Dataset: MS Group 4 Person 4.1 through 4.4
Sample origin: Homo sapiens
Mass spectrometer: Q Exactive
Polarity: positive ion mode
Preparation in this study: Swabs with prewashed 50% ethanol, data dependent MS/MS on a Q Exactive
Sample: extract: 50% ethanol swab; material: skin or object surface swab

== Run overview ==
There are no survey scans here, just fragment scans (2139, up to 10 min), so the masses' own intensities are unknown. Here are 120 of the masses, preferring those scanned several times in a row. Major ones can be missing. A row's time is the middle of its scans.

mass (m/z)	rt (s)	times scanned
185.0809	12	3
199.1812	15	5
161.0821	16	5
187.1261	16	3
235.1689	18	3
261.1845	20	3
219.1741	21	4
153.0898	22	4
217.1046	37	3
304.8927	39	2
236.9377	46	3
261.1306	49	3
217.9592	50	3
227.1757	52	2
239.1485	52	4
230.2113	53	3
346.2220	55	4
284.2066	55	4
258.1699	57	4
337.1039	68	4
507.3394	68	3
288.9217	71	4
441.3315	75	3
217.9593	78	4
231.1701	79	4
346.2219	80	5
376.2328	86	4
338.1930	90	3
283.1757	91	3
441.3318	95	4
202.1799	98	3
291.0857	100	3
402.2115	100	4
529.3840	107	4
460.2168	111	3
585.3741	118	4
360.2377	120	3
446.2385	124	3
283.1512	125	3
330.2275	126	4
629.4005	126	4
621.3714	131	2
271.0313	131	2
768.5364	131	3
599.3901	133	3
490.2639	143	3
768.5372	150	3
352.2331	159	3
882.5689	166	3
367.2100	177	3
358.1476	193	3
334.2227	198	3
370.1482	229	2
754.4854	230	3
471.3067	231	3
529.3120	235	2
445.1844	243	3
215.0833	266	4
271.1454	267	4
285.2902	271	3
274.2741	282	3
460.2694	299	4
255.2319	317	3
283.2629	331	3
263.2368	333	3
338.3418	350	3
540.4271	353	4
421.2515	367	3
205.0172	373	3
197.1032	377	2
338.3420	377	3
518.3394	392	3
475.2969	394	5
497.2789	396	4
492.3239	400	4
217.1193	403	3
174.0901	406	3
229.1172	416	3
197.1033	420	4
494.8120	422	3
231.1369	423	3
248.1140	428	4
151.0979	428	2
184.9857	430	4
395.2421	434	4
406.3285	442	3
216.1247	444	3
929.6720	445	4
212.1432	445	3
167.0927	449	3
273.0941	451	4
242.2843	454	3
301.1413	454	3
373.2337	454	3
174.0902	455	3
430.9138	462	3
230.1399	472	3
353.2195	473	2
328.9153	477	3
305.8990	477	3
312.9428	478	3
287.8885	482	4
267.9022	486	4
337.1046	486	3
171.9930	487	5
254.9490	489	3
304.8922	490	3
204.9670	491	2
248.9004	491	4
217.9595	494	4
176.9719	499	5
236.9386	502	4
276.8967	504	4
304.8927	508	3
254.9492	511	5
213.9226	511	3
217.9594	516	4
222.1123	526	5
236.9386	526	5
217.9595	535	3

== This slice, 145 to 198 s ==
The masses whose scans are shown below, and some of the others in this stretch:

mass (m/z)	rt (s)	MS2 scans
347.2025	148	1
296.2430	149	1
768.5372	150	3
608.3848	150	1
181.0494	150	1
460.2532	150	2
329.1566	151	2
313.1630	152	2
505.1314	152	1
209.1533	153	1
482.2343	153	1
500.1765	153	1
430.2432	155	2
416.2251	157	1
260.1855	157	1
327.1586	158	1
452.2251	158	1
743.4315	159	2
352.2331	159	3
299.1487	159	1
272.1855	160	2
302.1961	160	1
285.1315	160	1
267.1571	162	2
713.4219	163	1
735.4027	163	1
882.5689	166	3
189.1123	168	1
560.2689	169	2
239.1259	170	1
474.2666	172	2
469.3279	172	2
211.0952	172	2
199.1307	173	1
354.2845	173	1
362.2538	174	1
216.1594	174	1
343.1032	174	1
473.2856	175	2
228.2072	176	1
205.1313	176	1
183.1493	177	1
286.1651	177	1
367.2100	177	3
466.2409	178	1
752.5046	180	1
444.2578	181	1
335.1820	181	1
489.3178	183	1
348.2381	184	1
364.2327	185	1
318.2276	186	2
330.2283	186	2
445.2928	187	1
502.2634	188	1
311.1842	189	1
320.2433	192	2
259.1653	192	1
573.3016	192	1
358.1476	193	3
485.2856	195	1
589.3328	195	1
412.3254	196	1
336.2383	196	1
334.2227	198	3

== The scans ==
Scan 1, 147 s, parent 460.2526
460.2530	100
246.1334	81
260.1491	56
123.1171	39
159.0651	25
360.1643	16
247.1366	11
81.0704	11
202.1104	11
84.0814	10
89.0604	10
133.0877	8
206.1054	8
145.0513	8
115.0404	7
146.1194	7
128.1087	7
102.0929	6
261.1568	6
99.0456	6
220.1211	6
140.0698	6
Small ions: 145.0513 C7H5N4+, 89.0604 C4H9O2+, 84.0814 C5H10N+, 81.0704 C6H9+.

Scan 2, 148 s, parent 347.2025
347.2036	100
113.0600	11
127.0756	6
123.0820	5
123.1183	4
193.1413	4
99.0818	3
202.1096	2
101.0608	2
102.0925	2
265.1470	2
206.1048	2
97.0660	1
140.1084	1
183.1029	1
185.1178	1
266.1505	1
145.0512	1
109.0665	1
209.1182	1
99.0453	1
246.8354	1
Small ions: 145.0512 C7H5N4+, 127.0756 C7H11O2+, 113.0600 C6H9O2+.

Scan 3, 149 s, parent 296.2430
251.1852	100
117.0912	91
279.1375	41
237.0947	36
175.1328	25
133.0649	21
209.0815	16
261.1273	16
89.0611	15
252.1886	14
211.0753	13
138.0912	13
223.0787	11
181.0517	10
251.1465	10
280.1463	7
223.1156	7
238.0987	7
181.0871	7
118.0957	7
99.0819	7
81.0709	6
Likely formula C14H30O5 ([M+NH4]+, ion C14H34NO5+).

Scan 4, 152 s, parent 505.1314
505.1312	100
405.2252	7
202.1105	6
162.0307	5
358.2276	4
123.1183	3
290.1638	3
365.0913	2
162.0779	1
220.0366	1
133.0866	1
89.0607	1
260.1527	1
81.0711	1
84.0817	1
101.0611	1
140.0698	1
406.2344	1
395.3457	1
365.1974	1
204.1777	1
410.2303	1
Small ions: 162.0779 C7H8N5+, 133.0866 C6H13O3+.

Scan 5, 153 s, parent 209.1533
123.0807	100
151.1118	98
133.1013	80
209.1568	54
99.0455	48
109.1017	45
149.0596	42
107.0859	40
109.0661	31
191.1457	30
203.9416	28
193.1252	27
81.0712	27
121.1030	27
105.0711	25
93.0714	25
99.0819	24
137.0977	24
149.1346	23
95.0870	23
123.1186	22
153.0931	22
Small ions: 151.1118 C10H15O+, 133.1013 C10H13+, 123.0807 C8H11O+, 109.1017 C8H13+, 107.0859 C8H11+.

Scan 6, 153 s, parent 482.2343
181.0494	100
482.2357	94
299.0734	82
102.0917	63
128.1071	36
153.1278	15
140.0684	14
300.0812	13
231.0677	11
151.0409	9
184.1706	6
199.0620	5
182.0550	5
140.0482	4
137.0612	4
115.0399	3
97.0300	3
Small ions: 153.1278 C10H17O+, 128.1071 C7H14NO+, 102.0917 C5H12NO+.

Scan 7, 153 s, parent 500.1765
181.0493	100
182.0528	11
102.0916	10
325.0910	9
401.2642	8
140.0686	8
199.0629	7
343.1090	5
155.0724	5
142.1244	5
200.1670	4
Tentative composition C22H30NO12+. This ion alone may not settle the call.
Peak formulas, by exact mass:
  181.0493: C9H9O4+

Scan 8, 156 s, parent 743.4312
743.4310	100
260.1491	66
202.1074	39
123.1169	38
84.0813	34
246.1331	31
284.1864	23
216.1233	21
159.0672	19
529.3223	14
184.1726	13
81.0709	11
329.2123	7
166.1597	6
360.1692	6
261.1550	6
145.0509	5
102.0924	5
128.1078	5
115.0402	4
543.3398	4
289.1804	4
Small ions: 166.1597 C11H20N+, 159.0672 C8H7N4+, 145.0509 C7H5N4+, 128.1078 C7H14NO+, 84.0813 C5H10N+.

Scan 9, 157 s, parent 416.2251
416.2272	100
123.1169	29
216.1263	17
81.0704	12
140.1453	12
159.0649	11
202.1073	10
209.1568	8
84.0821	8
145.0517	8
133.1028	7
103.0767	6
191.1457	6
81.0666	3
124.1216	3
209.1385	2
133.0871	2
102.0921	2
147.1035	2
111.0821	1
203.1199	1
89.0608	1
Small ions: 145.0517 C7H5N4+, 102.0921 C5H12NO+, 81.0704 C6H9+.

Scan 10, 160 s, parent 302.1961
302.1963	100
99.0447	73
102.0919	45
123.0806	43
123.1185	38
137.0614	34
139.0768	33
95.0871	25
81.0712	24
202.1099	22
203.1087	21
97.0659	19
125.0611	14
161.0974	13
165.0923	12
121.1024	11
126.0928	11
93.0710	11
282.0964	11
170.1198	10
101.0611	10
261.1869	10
The ion is C15H28NO5+. A better scan would help confirm this.

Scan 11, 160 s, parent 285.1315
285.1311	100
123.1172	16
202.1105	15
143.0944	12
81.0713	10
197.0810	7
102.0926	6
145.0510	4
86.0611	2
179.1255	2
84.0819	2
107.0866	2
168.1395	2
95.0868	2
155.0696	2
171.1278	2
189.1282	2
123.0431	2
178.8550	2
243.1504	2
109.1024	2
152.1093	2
Small ions: 145.0510 C7H5N4+.

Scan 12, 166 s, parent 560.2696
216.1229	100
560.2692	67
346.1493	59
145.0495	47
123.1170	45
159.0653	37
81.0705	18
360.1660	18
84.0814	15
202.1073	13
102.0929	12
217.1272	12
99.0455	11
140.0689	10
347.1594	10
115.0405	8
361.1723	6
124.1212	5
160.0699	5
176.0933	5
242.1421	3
Small ions: 84.0814 C5H10N+, 81.0705 C6H9+.

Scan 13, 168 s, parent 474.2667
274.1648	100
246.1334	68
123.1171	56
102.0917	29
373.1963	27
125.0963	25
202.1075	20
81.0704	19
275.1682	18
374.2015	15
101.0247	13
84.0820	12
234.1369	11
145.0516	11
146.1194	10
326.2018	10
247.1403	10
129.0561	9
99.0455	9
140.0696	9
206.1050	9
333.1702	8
Small ions: 145.0516 C7H5N4+, 125.0963 C8H13O+, 102.0917 C5H12NO+, 81.0704 C6H9+.

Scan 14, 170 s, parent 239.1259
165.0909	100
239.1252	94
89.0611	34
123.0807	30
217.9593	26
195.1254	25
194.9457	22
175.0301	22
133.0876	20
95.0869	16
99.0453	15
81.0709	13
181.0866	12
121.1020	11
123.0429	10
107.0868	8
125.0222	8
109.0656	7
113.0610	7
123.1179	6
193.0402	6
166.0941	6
Tentative composition C11H20NaO4+.

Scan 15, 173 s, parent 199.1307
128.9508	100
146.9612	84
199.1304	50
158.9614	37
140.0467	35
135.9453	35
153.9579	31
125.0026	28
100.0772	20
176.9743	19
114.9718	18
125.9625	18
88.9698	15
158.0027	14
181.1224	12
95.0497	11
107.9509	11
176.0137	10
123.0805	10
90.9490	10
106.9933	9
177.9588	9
Small ions: 123.0805 C8H11O+.

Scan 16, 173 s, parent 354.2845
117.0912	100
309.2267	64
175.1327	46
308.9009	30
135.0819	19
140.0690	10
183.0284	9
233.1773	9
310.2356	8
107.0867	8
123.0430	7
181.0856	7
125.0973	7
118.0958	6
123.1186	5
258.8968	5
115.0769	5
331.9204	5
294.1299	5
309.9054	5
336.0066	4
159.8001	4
Likely formula C17H36O6 ([M+NH4]+, ion C17H40NO6+). A better scan would help confirm this.
Possible structures for C17H36O6 [M+NH4]+ (probability):
  CCOCC(C)OCC(C)OCC(C)OCC(C)OCC(C)O 0.14
  CCOC(C)COC(C)COC(C)COC(C)COC(C)CO 0.04
  other 0.82
Peak formulas, by exact mass:
  175.1327: C9H19O3+
  125.0973: C8H13O+
  117.0912: C6H13O2+
  107.0867: C8H11+

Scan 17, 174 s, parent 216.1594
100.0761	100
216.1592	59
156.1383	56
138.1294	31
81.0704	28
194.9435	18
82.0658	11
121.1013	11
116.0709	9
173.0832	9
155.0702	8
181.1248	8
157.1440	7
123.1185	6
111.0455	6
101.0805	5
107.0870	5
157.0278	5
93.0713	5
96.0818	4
Tentative composition C11H22NO3+. This spectrum alone may not be enough to confirm it.
Peak formulas, by exact mass:
  216.1592: C11H22NO3+ precursor
  156.1383: C9H18NO+ (loss of C2H4O2)
  121.1013: C9H13+
  116.0709: C5H10NO2+
  100.0761: C5H10NO+
  96.0818: C6H10N+
  82.0658: C5H8N+
  81.0704: C6H9+

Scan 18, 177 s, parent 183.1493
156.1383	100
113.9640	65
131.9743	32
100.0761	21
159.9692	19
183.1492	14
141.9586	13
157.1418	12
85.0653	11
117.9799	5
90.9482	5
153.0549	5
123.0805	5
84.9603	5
Tentative composition C10H19N2O+. A better scan would help confirm this.

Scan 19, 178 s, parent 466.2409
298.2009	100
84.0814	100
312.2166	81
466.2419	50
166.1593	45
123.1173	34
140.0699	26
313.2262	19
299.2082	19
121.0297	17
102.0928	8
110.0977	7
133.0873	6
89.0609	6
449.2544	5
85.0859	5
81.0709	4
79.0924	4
Small ions: 166.1593 C11H20N+, 84.0814 C5H10N+.

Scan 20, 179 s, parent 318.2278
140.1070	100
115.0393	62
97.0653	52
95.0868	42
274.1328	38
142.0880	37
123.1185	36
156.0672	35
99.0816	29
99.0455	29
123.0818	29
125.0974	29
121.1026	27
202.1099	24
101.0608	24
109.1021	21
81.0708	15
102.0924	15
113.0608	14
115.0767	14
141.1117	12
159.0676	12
Likely formula C16H31NO5 ([M+H]+, ion C16H32NO5+). Class: Carboxylic acids and derivatives. A better scan would help confirm this.
Peak formulas, by exact mass:
  140.1070: C8H14NO+
  125.0974: C8H13O+
  115.0393: C5H7O3+
  113.0608: C6H9O2+
  109.1021: C8H13+
  102.0924: C5H12NO+
  101.0608: C5H9O2+
  99.0816: C6H11O+
  97.0653: C6H9O+
  81.0708: C6H9+

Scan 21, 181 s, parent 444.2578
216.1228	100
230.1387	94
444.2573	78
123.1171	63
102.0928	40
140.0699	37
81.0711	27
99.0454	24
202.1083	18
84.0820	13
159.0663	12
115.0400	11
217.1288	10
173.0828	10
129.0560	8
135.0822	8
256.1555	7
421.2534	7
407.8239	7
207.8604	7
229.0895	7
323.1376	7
Small ions: 173.0828 C9H9N4+.

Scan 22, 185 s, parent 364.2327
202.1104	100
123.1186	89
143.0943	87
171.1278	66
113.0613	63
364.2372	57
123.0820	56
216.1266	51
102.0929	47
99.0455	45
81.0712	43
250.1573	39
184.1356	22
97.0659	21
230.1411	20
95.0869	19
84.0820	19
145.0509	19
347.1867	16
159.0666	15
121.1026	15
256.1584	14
Small ions: 159.0666 C8H7N4+, 145.0509 C7H5N4+.

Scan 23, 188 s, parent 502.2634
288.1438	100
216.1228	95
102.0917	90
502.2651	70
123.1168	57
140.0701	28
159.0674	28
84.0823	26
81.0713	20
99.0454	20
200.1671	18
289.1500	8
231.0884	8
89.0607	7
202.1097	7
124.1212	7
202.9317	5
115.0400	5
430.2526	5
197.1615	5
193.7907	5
Small ions: 159.0674 C8H7N4+, 102.0917 C5H12NO+.

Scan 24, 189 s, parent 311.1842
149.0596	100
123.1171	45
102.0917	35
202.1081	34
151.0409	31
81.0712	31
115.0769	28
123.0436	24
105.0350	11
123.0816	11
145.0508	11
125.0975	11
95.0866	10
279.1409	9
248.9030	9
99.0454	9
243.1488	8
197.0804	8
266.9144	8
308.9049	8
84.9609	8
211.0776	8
Tentative composition C17H27O5+. A better scan would help confirm this.
Possible structures for C17H26O5 [M+H]+ (probability):
  Botrydial, CC(=O)OC1CC(C)C(C=O)C2(O)C1C(C)(C)CC2(C)C=O 0.13
  other 0.87
Peak formulas, by exact mass:
  197.0804: C10H13O4+
  149.0596: C9H9O2+
  145.0508: C6H9O4+
  123.0816: C8H11O+
  123.0436: C7H7O2+
  95.0866: C7H11+

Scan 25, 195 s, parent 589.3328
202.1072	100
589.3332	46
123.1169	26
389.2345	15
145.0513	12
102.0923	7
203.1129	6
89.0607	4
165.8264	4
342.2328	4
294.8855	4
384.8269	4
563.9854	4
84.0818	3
Small ions: 145.0513 C7H5N4+.

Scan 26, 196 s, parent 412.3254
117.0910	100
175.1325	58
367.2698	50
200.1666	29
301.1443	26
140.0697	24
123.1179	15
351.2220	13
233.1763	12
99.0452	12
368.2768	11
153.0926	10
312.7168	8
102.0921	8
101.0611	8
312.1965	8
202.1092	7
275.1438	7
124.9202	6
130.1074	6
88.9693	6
Small ions: 117.0910 C6H13O2+, 102.0921 C5H12NO+.

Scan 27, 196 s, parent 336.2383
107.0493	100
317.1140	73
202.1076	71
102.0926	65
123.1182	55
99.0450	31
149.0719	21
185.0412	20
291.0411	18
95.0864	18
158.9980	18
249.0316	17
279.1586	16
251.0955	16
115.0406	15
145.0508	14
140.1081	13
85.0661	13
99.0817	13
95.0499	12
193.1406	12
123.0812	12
Tentative composition C16H34NO6+. This spectrum alone may not be enough to confirm it.

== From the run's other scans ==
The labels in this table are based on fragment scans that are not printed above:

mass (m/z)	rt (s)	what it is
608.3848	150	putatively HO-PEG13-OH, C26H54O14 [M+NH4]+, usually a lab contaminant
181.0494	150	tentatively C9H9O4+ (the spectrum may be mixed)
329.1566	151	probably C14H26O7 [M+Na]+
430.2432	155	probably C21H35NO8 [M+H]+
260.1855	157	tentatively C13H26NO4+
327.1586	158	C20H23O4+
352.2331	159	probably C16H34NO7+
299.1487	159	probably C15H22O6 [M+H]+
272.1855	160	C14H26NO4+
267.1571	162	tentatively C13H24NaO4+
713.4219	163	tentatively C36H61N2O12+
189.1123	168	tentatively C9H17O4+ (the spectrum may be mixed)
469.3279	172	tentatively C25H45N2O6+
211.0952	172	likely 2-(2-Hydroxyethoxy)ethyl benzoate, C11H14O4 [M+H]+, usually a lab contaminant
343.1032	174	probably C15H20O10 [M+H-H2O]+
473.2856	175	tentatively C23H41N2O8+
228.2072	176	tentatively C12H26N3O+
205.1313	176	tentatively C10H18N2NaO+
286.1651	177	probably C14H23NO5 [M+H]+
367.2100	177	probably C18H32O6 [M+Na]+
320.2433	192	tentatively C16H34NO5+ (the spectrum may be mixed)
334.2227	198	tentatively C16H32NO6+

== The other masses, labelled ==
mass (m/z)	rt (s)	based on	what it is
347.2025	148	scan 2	unknown
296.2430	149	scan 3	probably C14H30O5 [M+NH4]+
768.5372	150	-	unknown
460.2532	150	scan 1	unknown
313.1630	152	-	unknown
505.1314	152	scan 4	unknown
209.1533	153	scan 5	unknown
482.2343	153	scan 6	unknown
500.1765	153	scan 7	tentatively C22H30NO12+
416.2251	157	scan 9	unknown
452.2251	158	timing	probably [M+Na]+ of the molecule that gives 430.2432 (C21H35NO8)
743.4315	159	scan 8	unknown
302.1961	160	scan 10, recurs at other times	probably C15H28NO5+ (perhaps background, or a peak's tail)
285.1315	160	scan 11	unknown
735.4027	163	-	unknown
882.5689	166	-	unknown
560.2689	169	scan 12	unknown
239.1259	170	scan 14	tentatively C11H20NaO4+
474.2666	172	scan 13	unknown
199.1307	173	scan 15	unknown
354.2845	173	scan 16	probably C17H36O6 [M+NH4]+
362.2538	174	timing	probably [M+NH4]+ of the molecule that gives 367.2100 (C18H32O6)
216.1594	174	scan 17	tentatively C11H22NO3+
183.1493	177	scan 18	tentatively C10H19N2O+
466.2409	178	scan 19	unknown
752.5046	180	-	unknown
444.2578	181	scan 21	unknown
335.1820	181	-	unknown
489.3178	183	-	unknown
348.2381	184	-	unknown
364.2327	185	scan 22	unknown
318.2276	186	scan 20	probably C16H31NO5 [M+H]+
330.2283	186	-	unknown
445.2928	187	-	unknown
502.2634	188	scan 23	unknown
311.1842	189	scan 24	tentatively C17H27O5+
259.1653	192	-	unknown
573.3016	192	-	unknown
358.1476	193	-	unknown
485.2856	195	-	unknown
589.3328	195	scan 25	unknown
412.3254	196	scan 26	unknown
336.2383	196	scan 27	tentatively C16H34NO6+

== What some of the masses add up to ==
- At 155 s, 2 masses probably come from one molecule, C21H35NO8: 430.2432 [M+H]+ and 452.2251 [M+Na]+.
- At 177 s, 2 masses probably come from one molecule, C18H32O6: 367.2100 [M+Na]+ and 362.2538 [M+NH4]+.